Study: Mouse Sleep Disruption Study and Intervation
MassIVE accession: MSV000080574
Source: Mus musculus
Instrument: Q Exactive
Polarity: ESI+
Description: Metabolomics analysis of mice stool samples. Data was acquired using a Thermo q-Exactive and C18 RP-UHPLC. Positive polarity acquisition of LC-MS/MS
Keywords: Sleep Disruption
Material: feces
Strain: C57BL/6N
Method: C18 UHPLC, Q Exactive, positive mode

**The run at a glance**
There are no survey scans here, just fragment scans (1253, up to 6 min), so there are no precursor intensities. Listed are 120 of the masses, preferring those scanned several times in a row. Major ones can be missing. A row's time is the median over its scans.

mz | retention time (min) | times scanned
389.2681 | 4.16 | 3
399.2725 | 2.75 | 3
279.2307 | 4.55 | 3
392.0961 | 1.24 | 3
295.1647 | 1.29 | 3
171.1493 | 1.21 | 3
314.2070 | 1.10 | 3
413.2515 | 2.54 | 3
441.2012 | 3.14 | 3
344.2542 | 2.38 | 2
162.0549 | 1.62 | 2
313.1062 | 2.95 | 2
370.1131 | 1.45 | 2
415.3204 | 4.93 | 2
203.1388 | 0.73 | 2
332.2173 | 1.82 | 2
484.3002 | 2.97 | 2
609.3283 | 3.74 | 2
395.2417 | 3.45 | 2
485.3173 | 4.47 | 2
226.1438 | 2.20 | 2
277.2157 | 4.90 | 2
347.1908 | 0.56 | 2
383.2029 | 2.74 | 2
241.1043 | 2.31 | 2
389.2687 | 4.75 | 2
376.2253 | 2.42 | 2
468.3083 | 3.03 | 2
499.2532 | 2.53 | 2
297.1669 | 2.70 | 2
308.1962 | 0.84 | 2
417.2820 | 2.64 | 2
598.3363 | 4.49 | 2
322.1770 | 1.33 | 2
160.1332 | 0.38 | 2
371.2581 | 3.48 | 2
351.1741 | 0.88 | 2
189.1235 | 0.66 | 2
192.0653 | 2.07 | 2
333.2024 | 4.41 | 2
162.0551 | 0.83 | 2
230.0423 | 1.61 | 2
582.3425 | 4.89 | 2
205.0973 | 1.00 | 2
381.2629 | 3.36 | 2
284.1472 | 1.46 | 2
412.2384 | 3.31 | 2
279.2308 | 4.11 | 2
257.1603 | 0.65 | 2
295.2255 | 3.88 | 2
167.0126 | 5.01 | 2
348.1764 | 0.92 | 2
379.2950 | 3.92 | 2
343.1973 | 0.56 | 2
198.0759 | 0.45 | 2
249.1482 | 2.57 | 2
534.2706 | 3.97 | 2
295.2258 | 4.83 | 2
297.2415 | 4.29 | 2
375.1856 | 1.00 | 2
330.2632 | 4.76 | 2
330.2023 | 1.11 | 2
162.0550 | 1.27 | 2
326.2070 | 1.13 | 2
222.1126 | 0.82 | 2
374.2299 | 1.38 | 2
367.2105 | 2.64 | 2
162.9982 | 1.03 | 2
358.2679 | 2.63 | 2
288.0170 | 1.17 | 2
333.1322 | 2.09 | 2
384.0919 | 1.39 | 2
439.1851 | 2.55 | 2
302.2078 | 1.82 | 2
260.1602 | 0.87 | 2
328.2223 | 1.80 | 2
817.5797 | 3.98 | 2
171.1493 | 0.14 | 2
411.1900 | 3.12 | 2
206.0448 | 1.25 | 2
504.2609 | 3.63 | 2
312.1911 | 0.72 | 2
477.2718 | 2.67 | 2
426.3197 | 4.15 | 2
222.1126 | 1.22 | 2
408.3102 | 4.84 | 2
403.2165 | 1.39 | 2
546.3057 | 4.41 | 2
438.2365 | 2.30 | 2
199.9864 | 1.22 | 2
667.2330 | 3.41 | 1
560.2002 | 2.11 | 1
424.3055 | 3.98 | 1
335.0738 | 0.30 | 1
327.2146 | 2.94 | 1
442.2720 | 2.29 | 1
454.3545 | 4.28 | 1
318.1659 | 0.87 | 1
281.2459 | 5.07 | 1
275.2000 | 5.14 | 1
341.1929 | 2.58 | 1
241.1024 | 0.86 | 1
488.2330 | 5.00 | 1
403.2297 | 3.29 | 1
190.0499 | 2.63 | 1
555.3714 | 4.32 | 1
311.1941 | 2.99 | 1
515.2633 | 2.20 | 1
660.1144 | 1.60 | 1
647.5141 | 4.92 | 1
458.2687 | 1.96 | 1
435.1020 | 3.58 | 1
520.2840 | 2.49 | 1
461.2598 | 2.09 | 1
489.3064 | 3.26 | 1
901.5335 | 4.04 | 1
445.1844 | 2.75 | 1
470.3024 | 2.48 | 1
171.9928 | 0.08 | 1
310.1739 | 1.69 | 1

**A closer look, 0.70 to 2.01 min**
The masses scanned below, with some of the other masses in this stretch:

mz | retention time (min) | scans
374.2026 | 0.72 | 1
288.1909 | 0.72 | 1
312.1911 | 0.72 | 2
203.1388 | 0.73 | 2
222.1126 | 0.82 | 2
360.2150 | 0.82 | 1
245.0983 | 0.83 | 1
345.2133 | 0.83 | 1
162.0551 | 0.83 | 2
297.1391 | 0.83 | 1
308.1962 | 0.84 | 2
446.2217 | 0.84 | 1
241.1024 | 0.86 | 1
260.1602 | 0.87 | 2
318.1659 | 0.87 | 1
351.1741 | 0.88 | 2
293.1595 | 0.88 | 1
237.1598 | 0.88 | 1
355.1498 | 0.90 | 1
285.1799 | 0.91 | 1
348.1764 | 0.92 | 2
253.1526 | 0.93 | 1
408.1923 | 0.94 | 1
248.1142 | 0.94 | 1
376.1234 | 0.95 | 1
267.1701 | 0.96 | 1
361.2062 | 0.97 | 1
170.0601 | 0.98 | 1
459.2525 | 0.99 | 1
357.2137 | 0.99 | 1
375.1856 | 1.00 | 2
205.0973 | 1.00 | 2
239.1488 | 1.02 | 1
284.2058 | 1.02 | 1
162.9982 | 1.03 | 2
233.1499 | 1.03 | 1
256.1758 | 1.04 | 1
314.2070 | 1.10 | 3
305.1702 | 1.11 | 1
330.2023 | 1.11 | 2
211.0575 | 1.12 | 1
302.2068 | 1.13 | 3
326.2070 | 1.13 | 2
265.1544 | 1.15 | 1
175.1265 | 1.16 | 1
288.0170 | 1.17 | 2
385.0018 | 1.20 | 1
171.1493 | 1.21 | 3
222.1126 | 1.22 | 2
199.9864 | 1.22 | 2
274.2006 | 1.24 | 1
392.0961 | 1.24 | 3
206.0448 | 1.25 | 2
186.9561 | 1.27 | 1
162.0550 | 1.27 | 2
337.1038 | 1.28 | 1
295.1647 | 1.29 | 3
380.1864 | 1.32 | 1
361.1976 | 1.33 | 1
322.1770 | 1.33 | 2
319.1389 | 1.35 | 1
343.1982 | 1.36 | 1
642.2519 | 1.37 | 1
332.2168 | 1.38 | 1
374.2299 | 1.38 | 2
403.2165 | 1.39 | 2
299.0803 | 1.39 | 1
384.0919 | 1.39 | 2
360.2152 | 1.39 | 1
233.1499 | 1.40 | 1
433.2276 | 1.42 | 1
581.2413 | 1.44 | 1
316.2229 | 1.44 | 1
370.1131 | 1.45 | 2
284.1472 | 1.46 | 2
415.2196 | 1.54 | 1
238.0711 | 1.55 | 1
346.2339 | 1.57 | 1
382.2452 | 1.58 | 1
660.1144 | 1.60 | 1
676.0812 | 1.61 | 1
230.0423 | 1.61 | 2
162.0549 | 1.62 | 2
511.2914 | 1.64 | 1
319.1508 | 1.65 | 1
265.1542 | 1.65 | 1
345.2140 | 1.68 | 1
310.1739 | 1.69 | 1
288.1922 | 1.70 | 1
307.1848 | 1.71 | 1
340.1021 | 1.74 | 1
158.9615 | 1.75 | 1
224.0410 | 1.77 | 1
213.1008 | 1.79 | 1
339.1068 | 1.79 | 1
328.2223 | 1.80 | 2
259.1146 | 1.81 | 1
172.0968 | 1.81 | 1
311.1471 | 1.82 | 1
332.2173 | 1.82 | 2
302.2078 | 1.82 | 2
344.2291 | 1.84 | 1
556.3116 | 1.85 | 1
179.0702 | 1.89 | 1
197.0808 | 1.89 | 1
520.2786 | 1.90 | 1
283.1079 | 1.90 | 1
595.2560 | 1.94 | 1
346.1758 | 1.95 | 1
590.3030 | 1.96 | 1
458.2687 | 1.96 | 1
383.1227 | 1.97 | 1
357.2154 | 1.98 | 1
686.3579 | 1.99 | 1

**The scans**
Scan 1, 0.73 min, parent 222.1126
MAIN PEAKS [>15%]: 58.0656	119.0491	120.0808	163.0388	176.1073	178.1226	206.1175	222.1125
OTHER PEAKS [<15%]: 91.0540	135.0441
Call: Peaks explained: 120.0808 C8H10N+, 119.0491 C8H7O+. Composition C12H16NO3+; not identified further. Estimated probability 1.00.

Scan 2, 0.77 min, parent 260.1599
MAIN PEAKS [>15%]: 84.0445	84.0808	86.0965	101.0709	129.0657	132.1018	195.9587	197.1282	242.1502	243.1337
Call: Fragments: 132.1018 C6H14NO2+, 86.0965 C5H12N+. Ion C11H22N3O4+, likely [M+H]+ of C11H21N3O4; structure open. Estimated probability 0.94. Likely class: Carboxylic acids and derivatives.

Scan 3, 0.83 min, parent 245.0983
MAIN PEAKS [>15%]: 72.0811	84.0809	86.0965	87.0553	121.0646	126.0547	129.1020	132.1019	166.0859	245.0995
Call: Unassigned.

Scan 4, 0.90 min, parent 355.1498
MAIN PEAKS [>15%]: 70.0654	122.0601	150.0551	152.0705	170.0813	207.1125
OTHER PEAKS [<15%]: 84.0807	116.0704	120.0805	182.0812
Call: Neutral losses: C8H13NO5 to 152.0705. Fragments: 207.1125 C11H15N2O2+, 170.0813 C8H12NO3+, 152.0705 C8H10NO2+, 150.0551 C8H8NO2+, 122.0601 C7H8NO+, 70.0654 C4H8N+. Ion C16H23N2O7+, likely [M+H]+ of C16H22N2O7; structure open. Estimated probability 0.80.

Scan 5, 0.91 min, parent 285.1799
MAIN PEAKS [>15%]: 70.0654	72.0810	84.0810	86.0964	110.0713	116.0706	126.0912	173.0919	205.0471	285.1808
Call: Peaks explained: 126.0912 C7H12NO+, 86.0964 C5H12N+, 72.0810 C4H10N+, 70.0654 C4H8N+. Ion C14H25N2O4+, likely [M+H]+ of C14H24N2O4; structure open. Estimated probability 0.88.

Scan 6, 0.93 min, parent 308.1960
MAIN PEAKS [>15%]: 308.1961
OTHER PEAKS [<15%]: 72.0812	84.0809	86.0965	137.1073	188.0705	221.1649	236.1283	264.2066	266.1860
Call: Neutral losses: C2H2O to 266.1860, CO2 to 264.2066. Composition C16H26N3O3+; not identified further. This scan alone may not settle the call. Estimated probability 0.94.

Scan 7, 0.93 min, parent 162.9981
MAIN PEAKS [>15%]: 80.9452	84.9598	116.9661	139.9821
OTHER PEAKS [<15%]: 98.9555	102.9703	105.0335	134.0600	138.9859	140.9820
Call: Reads as inorganic or metal-containing ion. This scan alone may not settle the call. Estimated probability 0.78.

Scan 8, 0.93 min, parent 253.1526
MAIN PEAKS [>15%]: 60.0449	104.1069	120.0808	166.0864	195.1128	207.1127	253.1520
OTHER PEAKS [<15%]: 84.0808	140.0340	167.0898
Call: Assigned ions: 166.0864 C9H12NO2+, 120.0808 C8H10N+. Ion formula probably C11H22N2NaO3+. Estimated probability 0.72. Likely class: Carboxylic acids and derivatives.

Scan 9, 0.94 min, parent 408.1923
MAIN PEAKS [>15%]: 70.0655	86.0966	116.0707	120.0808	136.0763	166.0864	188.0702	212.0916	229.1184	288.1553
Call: Small ions: 136.0763 C8H10NO+, 120.0808 C8H10N+, 116.0707 C5H10NO2+, 86.0966 C5H12N+, 70.0655 C4H8N+. Often a marker: 136.0763 (tyrosine immonium), 120.0808 (phenylalanine immonium), 86.0966 (leucine or isoleucine immonium); isomers are possible.

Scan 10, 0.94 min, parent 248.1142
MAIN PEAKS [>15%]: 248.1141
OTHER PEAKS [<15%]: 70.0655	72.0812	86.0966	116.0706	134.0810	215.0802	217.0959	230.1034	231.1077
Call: Neutral losses: H2O to 230.1034. Ion formula probably C11H14N5O2+. This scan alone may not settle the call. Estimated probability 0.73.

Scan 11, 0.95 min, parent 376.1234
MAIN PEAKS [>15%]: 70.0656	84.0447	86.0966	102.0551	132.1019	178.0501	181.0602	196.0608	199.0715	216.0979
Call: Neutral losses: C6H12O6 to 196.0608. Fragment formulas: 196.0608 C9H10NO4+, 102.0551 C4H8NO2+, 86.0966 C5H12N+, 84.0447 C4H6NO+. Ion C15H22NO10+, likely [M+H]+ of C15H21NO10; structure open. Estimated probability 0.80.

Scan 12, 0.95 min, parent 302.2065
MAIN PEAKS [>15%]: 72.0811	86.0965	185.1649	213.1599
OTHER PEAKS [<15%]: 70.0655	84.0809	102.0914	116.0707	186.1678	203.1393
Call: [M+H]+ of C14H27N3O4; a weak lead is Ile-Val-Ala, CCC(C)C(N)C(=O)NC(C(=O)NC(C)C(=O)O)C(C)C or something close to it. Estimated probability 0.51.
Structure candidates for C14H27N3O4 [M+H]+, most likely first:
24% Ile-Val-Ala, CCC(C)C(N)C(=O)NC(C(=O)NC(C)C(=O)O)C(C)C
4% Val-Ile-Ala, CCC(C)C(NC(=O)C(N)C(C)C)C(=O)NC(C)C(=O)O
3% Leu-Val-Ala, CC(C)CC(N)C(=O)NC(C(=O)NC(C)C(=O)O)C(C)C
69% other

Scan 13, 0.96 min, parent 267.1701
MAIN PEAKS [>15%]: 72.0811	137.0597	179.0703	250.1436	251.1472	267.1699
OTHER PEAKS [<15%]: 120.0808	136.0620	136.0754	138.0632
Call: Neutral losses: NH3 to 250.1436. [M+H]+ of C14H22N2O3, probably COc1cc(CCC(=O)NCCCCN)ccc1O. Estimated probability 0.75. Likely class: Phenols.
Structure candidates for C14H22N2O3 [M+H]+, most likely first:
75% COc1cc(CCC(=O)NCCCCN)ccc1O
25% other

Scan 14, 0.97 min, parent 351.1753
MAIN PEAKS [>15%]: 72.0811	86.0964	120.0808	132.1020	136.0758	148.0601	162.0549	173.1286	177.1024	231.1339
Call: Ion formula probably C14H27N2O8+. This scan alone may not settle the call. Estimated probability 0.61.

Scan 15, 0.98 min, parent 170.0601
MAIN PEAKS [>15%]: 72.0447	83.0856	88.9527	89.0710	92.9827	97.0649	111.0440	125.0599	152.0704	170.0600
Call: Ion formula probably C11H8NO+. This spectrum alone may not be enough to confirm it. Much of the strong signal is not assigned to this ion.

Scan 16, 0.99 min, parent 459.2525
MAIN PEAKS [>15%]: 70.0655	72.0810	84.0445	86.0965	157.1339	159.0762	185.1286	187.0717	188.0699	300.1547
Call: Ion C19H35N6O7+, likely [M+H]+ of C19H34N6O7; structure open. This scan alone may not settle the call. Estimated probability 0.78.

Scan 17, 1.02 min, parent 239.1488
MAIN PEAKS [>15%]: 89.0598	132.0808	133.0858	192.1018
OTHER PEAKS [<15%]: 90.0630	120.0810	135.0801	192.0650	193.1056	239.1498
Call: Assigned product ions: 133.0858 C6H13O3+, 89.0598 C4H9O2+. Ion formula probably C10H23O6+. Estimated probability 0.82. Likely class: Organooxygen compounds. Possibly formed in the source.

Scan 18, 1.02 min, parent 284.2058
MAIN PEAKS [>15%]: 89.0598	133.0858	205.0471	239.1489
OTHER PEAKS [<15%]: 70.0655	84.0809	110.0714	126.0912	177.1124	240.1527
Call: Neutral losses: C2H7N to 239.1489. Peaks explained: 239.1489 C10H23O6+, 133.0858 C6H13O3+, 89.0598 C4H9O2+. Ion C12H30NO6+, likely [M+NH4]+ of C12H26O6; structure open. Estimated probability 0.88. Likely class: Organooxygen compounds.
Structure candidates for C12H26O6 [M+NH4]+, most likely first:
54% 3,6,9,12,15-Pentaoxaheptadecan-1-ol, CCOCCOCCOCCOCCOCCO
46% other

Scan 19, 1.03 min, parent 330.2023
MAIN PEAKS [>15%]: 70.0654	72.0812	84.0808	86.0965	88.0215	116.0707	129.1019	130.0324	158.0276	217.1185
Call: Fragment formulas: 217.1185 C9H17N2O4+, 70.0654 C4H8N+. [M+H]+ of C15H27N3O5; a weak lead is Ile-Thr-Pro, CCC(C)C(N)C(=O)NC(C(=O)N1CCCC1C(=O)O)C(C)O or something close to it. Estimated probability 0.50. Likely class: Carboxylic acids and derivatives.
Structure candidates for C15H27N3O5 [M+H]+, most likely first:
9% Ile-Thr-Pro, CCC(C)C(N)C(=O)NC(C(=O)N1CCCC1C(=O)O)C(C)O
7% Leu-Thr-Pro, CC(C)CC(N)C(=O)NC(C(=O)N1CCCC1C(=O)O)C(C)O
84% other

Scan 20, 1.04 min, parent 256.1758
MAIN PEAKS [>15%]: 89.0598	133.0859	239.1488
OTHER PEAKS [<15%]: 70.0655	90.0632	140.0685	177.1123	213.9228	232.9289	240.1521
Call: Neutral losses: NH3 to 239.1488. Fragment formulas: 133.0859 C6H13O3+, 89.0598 C4H9O2+. [M+NH4]+ of C10H22O6, probably pentaethylene glycol, OCCOCCOCCOCCOCCO. Estimated probability 0.88. Likely class: Organooxygen compounds.
Structure candidates for C10H22O6 [M+NH4]+, most likely first:
88% pentaethylene glycol, OCCOCCOCCOCCOCCO
12% other

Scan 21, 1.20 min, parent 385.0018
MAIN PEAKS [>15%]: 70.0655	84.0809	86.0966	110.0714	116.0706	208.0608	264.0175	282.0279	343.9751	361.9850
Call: Small ions: 116.0706 C5H10NO2+, 86.0966 C5H12N+, 84.0809 C5H10N+, 70.0655 C4H8N+. Often a marker: 86.0966 (leucine or isoleucine immonium), 84.0809 (lysine or pipecolate immonium), 70.0655 (proline immonium); isomers are possible.

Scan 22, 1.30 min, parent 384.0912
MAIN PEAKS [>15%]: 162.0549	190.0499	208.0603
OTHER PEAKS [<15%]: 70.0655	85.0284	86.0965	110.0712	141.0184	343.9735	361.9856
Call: Assigned ions: 208.0603 C10H10NO4+, 190.0499 C10H8NO3+, 162.0549 C9H8NO2+. Ion C16H18NO10+, likely [M+H]+ of C16H17NO10; structure open. Estimated probability 0.96. Likely class: Organooxygen compounds.

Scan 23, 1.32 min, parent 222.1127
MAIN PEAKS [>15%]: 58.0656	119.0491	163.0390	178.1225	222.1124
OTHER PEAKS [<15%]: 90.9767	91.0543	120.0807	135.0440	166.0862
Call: Fragment formulas: 178.1225 C11H16NO+, 163.0390 C9H7O3+, 119.0491 C8H7O+, 58.0656 C3H8N+. Composition C12H16NO3+; not identified further. Estimated probability 1.00.
Structure candidates for C12H16NO3 [M]+, most likely first:
9% C[N+](C)(C)CC(=O)c1ccc(C(=O)O)cc1 (in silico)
7% C[N+](C)(C)C(C(=O)O)C(=O)c1ccccc1 (in silico)
84% other

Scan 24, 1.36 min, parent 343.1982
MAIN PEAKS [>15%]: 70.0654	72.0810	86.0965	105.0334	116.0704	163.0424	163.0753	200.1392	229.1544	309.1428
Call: Assigned product ions: 200.1392 C9H18N3O2+, 116.0704 C5H10NO2+, 86.0965 C5H12N+, 70.0654 C4H8N+. Ion C15H27N4O5+, likely [M+H]+ of C15H26N4O5; structure open. Estimated probability 0.98. Likely class: Carboxylic acids and derivatives.
Structure candidates for C15H26N4O5 [M+H]+, most likely first:
12% Asn-Ile-Pro, CCC(C)C(NC(=O)C(N)CC(N)=O)C(=O)N1CCCC1C(=O)O
6% Asn-Leu-Pro, CC(C)CC(NC(=O)C(N)CC(N)=O)C(=O)N1CCCC1C(=O)O
82% other

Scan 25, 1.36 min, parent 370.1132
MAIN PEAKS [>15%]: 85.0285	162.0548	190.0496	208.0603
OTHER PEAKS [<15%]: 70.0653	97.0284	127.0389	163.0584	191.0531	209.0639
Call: Assigned ions: 208.0603 C10H10NO4+, 190.0496 C10H8NO3+, 162.0548 C9H8NO2+, 127.0389 C6H7O3+, 85.0285 C4H5O2+. Ion C16H20NO9+, likely [M+H]+ of C16H19NO9; structure open. Estimated probability 0.99. Likely class: Indoles and derivatives.
Structure candidates for C16H19NO9 [M+H]+, most likely first:
15% 7-hydroxy-2-oxindole-3-acetic acid beta-glucoside, O=C(O)CC1C(=O)Nc2c(OC3OC(CO)C(O)C(O)C3O)cccc21
85% other

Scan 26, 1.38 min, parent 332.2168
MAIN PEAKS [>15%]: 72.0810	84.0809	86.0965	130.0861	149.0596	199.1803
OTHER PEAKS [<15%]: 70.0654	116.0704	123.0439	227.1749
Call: Peaks explained: 149.0596 C9H9O2+, 86.0965 C5H12N+. Ion C15H30N3O5+, likely [M+H]+ of C15H29N3O5; structure open. Estimated probability 0.92.
Structure candidates for C15H29N3O5 [M+H]+, most likely first:
15% Leu-Leu-Ser, CC(C)CC(N)C(=O)NC(CC(C)C)C(=O)NC(CO)C(=O)O
7% Ile-Leu-Ser, CCC(C)C(N)C(=O)NC(CC(C)C)C(=O)NC(CO)C(=O)O
6% Leu-Ile-Ser, CCC(C)C(NC(=O)C(N)CC(C)C)C(=O)NC(CO)C(=O)O
72% other

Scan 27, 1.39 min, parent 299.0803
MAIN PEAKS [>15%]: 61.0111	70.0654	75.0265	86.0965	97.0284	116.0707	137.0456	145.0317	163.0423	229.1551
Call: Assigned ions: 163.0423 C6H11O3S+, 145.0317 C6H9O2S+, 75.0265 C3H7S+, 61.0111 C2H5S+. C11H14N4O4S, [M+H]+: 5'-Methylthioinosine or an isomer (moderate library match). c12[nH]cnc(=O)c1ncn2C1OC(CSC)C(O)C1O. Class: 5-deoxyribonucleosides.

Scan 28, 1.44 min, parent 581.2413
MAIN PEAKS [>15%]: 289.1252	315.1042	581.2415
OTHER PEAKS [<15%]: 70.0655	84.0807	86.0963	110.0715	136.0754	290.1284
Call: Ion formula probably C24H38N4NaO11+. Another ion of the same compound would help confirm this. Estimated probability 0.62.

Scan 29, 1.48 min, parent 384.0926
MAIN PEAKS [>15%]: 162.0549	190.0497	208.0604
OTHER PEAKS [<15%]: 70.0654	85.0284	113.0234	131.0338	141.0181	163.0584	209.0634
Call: Ion C16H18NO10+, likely [M+H]+ of C16H17NO10; structure open. Estimated probability 0.98. Likely class: Organooxygen compounds.

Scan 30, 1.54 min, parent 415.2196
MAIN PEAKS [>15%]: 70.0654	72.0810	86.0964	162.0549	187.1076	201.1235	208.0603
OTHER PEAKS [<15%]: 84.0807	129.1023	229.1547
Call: Small ions: 86.0964 C5H12N+, 84.0807 C5H10N+, 72.0810 C4H10N+, 70.0654 C4H8N+. Often a marker: 86.0964 (leucine or isoleucine immonium), 70.0654 (proline immonium); isomers are possible.

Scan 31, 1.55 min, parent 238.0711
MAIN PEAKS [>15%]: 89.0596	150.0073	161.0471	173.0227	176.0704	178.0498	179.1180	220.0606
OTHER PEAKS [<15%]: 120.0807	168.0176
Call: Peaks explained: 220.0606 C11H10NO4+, 178.0498 C9H8NO3+, 176.0704 C10H10NO2+. Ion C11H12NO5+, likely [M+H]+ of C11H11NO5; structure open. Estimated probability 0.93.

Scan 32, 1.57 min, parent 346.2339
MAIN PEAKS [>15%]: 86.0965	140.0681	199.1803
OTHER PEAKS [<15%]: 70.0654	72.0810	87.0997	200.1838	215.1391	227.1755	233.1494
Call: Peaks explained: 227.1755 C12H23N2O2+, 215.1391 C10H19N2O3+, 199.1803 C11H23N2O+, 86.0965 C5H12N+, 72.0810 C4H10N+, 70.0654 C4H8N+. Ion C16H32N3O5+, likely [M+H]+ of C16H31N3O5; structure open. Estimated probability 0.99. Likely class: Polypeptides.

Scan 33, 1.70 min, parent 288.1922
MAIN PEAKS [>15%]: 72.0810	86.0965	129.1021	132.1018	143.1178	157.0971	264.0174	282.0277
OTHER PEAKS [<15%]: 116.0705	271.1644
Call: Peaks explained: 157.0971 C7H13N2O2+, 143.1178 C7H15N2O+, 132.1018 C6H14NO2+, 129.1021 C6H13N2O+, 86.0965 C5H12N+, 72.0810 C4H10N+. Ion C13H26N3O4+, likely [M+H]+ of C13H25N3O4; structure open. Estimated probability 0.89.

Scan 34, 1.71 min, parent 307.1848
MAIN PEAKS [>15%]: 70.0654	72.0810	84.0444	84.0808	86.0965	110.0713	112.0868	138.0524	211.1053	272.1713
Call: Small ions: 86.0965 C5H12N+, 84.0808 C5H10N+, 84.0444 C4H6NO+, 72.0810 C4H10N+, 70.0654 C4H8N+. Often a marker: 86.0965 (leucine or isoleucine immonium), 84.0808 (lysine or pipecolate immonium), 84.0444 (glutamate or glutamine fragment); isomers are possible.

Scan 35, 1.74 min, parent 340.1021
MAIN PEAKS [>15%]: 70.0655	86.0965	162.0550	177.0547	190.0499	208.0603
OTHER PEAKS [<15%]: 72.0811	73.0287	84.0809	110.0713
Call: Assigned ions: 208.0603 C10H10NO4+, 162.0550 C9H8NO2+. Ion C15H18NO8+, likely [M+H]+ of C15H17NO8; structure open. Estimated probability 0.97.

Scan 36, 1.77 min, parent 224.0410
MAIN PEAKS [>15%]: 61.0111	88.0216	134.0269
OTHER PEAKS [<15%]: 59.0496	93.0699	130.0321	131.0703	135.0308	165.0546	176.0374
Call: Assigned ions: 176.0374 C6H10NO3S+, 134.0269 C4H8NO2S+, 130.0321 C5H8NOS+, 93.0699 C7H9+, 88.0216 C3H6NS+, 61.0111 C2H5S+. Ion C7H14NO3S2+, likely [M+H]+ of C7H13NO3S2; structure open. Estimated probability 0.92. Likely class: Carboxylic acids and derivatives.
Structure candidates for C7H13NO3S2 [M+H]+, most likely first:
40% 2-acetamido-3-(methylsulfanylmethylsulfanyl)propanoic acid, CSCSCC(NC(C)=O)C(=O)O
4% 2-acetamido-4-(methyldisulfanyl)butanoic acid, CSSCCC(NC(C)=O)C(=O)O
56% other

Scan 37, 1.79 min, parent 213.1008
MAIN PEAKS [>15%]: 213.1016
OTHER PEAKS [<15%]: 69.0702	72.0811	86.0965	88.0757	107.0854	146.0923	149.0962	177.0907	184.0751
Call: Neutral losses: C2H8NO4P to 72.0811. Small ions: 107.0854 C8H11+, 88.0757 C4H10NO+, 86.0965 C5H12N+, 72.0811 C4H10N+, 69.0702 C5H9+.

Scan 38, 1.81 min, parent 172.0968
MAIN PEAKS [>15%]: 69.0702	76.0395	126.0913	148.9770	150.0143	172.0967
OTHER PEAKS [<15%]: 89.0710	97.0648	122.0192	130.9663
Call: Fragments: 126.0913 C7H12NO+, 76.0395 C2H6NO2+, 69.0702 C5H9+. Composition C8H14NO3+; not identified further. Estimated probability 1.00. Likely class: Carboxylic acids and derivatives.

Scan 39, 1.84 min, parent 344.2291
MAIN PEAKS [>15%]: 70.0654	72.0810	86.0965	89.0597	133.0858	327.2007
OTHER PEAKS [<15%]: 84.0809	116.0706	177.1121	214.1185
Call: Assigned product ions: 327.2007 C14H31O8+, 133.0858 C6H13O3+, 89.0597 C4H9O2+. Composition C14H34NO8+; not identified further. Estimated probability 1.00. Likely class: Organooxygen compounds.

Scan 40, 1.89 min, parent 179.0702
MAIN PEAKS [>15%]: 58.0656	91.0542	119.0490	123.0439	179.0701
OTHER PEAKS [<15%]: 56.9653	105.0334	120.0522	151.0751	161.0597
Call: Fragment formulas: 123.0439 C7H7O2+, 119.0490 C8H7O+, 105.0334 C7H5O+, 91.0542 C7H7+. Composition C10H11O3+; not identified further. Estimated probability 1.00.

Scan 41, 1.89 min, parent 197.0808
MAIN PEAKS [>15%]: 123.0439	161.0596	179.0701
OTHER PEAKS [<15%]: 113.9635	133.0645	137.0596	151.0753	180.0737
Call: Peaks explained: 179.0701 C10H11O3+, 161.0596 C10H9O2+, 123.0439 C7H7O2+. Composition C10H13O4+; not identified further. Estimated probability 1.00.

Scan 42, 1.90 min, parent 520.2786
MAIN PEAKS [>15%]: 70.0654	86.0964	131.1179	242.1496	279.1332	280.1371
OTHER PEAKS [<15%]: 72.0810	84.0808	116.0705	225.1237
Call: Assigned ions: 279.1332 C14H19N2O4+, 242.1496 C11H20N3O3+, 131.1179 C6H15N2O+, 86.0964 C5H12N+, 72.0810 C4H10N+, 70.0654 C4H8N+. Composition C25H38N5O7+; not identified further. Estimated probability 0.97.

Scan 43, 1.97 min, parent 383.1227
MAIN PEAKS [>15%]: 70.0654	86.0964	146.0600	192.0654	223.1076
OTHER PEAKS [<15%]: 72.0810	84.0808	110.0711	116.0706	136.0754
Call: Ion C20H19N2O6+, likely [2M+H]+ of C10H9NO3; structure open. Another ion of the same compound would help confirm this. Estimated probability 0.80.

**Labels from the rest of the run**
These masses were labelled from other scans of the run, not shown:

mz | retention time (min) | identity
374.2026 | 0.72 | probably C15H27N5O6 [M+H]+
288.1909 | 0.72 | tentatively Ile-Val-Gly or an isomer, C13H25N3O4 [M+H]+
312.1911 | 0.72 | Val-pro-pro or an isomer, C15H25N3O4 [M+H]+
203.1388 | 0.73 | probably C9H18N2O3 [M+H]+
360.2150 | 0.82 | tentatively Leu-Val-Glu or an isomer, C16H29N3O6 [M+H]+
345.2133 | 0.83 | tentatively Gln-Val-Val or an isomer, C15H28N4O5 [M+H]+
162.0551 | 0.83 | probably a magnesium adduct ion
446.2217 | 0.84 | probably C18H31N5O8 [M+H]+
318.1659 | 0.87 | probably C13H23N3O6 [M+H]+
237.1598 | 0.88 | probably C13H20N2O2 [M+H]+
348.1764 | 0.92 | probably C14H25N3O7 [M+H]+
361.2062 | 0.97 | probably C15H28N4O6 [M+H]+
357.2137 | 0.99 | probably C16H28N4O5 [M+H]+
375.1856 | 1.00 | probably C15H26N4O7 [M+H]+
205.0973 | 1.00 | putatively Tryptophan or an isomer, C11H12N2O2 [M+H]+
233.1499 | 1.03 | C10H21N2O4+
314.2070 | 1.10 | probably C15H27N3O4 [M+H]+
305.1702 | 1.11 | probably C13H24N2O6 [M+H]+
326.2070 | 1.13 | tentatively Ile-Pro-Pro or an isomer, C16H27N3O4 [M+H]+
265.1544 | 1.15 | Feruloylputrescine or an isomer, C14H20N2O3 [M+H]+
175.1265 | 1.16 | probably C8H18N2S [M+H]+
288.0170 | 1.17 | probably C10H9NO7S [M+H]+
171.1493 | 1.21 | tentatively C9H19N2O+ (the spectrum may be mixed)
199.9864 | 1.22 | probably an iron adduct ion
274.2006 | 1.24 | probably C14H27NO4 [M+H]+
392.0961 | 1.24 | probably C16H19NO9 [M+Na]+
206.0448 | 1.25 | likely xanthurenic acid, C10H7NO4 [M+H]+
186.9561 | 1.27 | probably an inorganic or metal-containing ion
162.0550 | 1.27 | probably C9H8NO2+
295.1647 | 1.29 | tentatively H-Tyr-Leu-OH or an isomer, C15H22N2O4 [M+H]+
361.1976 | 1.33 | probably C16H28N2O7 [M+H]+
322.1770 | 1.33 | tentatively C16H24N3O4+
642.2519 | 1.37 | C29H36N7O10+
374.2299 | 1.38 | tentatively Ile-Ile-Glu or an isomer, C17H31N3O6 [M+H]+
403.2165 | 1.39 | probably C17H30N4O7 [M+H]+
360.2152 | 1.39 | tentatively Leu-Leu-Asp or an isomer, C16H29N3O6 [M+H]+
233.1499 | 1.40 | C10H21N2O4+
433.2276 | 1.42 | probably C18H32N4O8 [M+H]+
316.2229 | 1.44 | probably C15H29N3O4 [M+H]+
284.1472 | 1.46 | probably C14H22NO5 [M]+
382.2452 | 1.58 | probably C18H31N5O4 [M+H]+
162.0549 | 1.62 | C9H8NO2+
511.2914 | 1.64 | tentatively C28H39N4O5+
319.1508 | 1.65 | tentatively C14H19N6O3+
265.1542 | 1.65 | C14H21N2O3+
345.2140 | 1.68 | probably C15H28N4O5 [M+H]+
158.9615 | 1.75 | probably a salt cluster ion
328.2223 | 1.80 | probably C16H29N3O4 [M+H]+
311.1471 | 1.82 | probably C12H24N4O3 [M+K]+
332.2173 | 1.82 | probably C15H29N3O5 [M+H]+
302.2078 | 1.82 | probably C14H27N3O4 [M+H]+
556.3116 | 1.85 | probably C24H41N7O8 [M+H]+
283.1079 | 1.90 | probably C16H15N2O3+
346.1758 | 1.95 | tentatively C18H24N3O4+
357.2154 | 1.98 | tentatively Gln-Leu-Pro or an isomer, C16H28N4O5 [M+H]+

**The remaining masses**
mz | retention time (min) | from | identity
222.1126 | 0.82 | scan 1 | C12H16NO3+
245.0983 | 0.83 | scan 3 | unknown
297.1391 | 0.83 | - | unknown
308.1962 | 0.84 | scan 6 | probably C16H26N3O3+
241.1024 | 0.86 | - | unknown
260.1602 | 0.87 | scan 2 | probably C11H21N3O4 [M+H]+
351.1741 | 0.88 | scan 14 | tentatively C14H27N2O8+
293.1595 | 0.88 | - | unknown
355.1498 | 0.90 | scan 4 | probably C16H22N2O7 [M+H]+
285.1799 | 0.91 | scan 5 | probably C14H24N2O4 [M+H]+
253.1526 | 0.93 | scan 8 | tentatively C11H22N2NaO3+
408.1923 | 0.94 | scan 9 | unknown
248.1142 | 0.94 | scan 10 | tentatively C11H14N5O2+
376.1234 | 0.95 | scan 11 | probably C15H21NO10 [M+H]+
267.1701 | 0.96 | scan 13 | likely COc1cc(CCC(=O)NCCCCN)ccc1O, C14H22N2O3 [M+H]+
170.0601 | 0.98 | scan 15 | tentatively C11H8NO+ (the spectrum may be mixed)
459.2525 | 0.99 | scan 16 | probably C19H34N6O7 [M+H]+
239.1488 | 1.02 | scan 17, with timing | probably [M+H]+ of the molecule that gives 256.1758 (likely pentaethylene glycol), usually a lab contaminant
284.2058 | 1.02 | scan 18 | probably C12H26O6 [M+NH4]+
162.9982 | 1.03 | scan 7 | probably an inorganic or metal-containing ion
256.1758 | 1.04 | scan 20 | likely pentaethylene glycol, C10H22O6 [M+NH4]+, usually a lab contaminant
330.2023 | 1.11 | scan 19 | tentatively Ile-Thr-Pro or an isomer, C15H27N3O5 [M+H]+
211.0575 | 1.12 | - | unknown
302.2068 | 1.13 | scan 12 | tentatively Ile-Val-Ala or an isomer, C14H27N3O4 [M+H]+
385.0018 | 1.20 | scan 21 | unknown
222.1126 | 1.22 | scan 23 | C12H16NO3+
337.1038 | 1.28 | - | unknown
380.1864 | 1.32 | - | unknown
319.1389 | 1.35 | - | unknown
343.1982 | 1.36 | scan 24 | probably C15H26N4O5 [M+H]+
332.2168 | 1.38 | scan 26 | probably C15H29N3O5 [M+H]+
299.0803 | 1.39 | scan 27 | tentatively 5'-Methylthioinosine or an isomer, C11H14N4O4S [M+H]+
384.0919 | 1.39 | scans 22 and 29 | probably C16H17NO10 [M+H]+
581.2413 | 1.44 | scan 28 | tentatively C24H38N4NaO11+
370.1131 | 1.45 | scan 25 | probably C16H19NO9 [M+H]+
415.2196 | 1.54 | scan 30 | unknown
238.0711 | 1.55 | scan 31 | probably C11H11NO5 [M+H]+
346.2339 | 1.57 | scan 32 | probably C16H31N3O5 [M+H]+
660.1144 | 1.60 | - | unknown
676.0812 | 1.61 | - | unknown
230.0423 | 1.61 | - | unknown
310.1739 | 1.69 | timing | probably [M+Na]+ of the molecule that gives 288.1922 (C13H25N3O4)
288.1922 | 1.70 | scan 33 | probably C13H25N3O4 [M+H]+
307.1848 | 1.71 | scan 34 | unknown
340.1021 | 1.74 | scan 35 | probably C15H17NO8 [M+H]+
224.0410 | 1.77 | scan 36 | probably C7H13NO3S2 [M+H]+
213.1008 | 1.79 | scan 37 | unknown
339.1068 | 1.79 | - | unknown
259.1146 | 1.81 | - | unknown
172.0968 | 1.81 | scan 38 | C8H14NO3+
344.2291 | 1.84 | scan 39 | C14H34NO8+
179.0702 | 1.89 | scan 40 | C10H11O3+
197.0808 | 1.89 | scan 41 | C10H13O4+
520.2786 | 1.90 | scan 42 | C25H38N5O7+
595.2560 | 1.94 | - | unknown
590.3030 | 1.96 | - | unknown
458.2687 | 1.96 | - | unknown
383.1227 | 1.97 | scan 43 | probably C10H9NO3 [2M+H]+
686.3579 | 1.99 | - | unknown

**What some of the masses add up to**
- At 1.04 min, 2 masses probably come from one molecule, likely pentaethylene glycol (C10H22O6), usually a lab contaminant: 256.1758 [M+NH4]+ and 239.1488 [M+H]+.
- At 1.70 min, 2 masses probably come from one molecule, C13H25N3O4: 288.1922 [M+H]+ and 310.1739 [M+Na]+.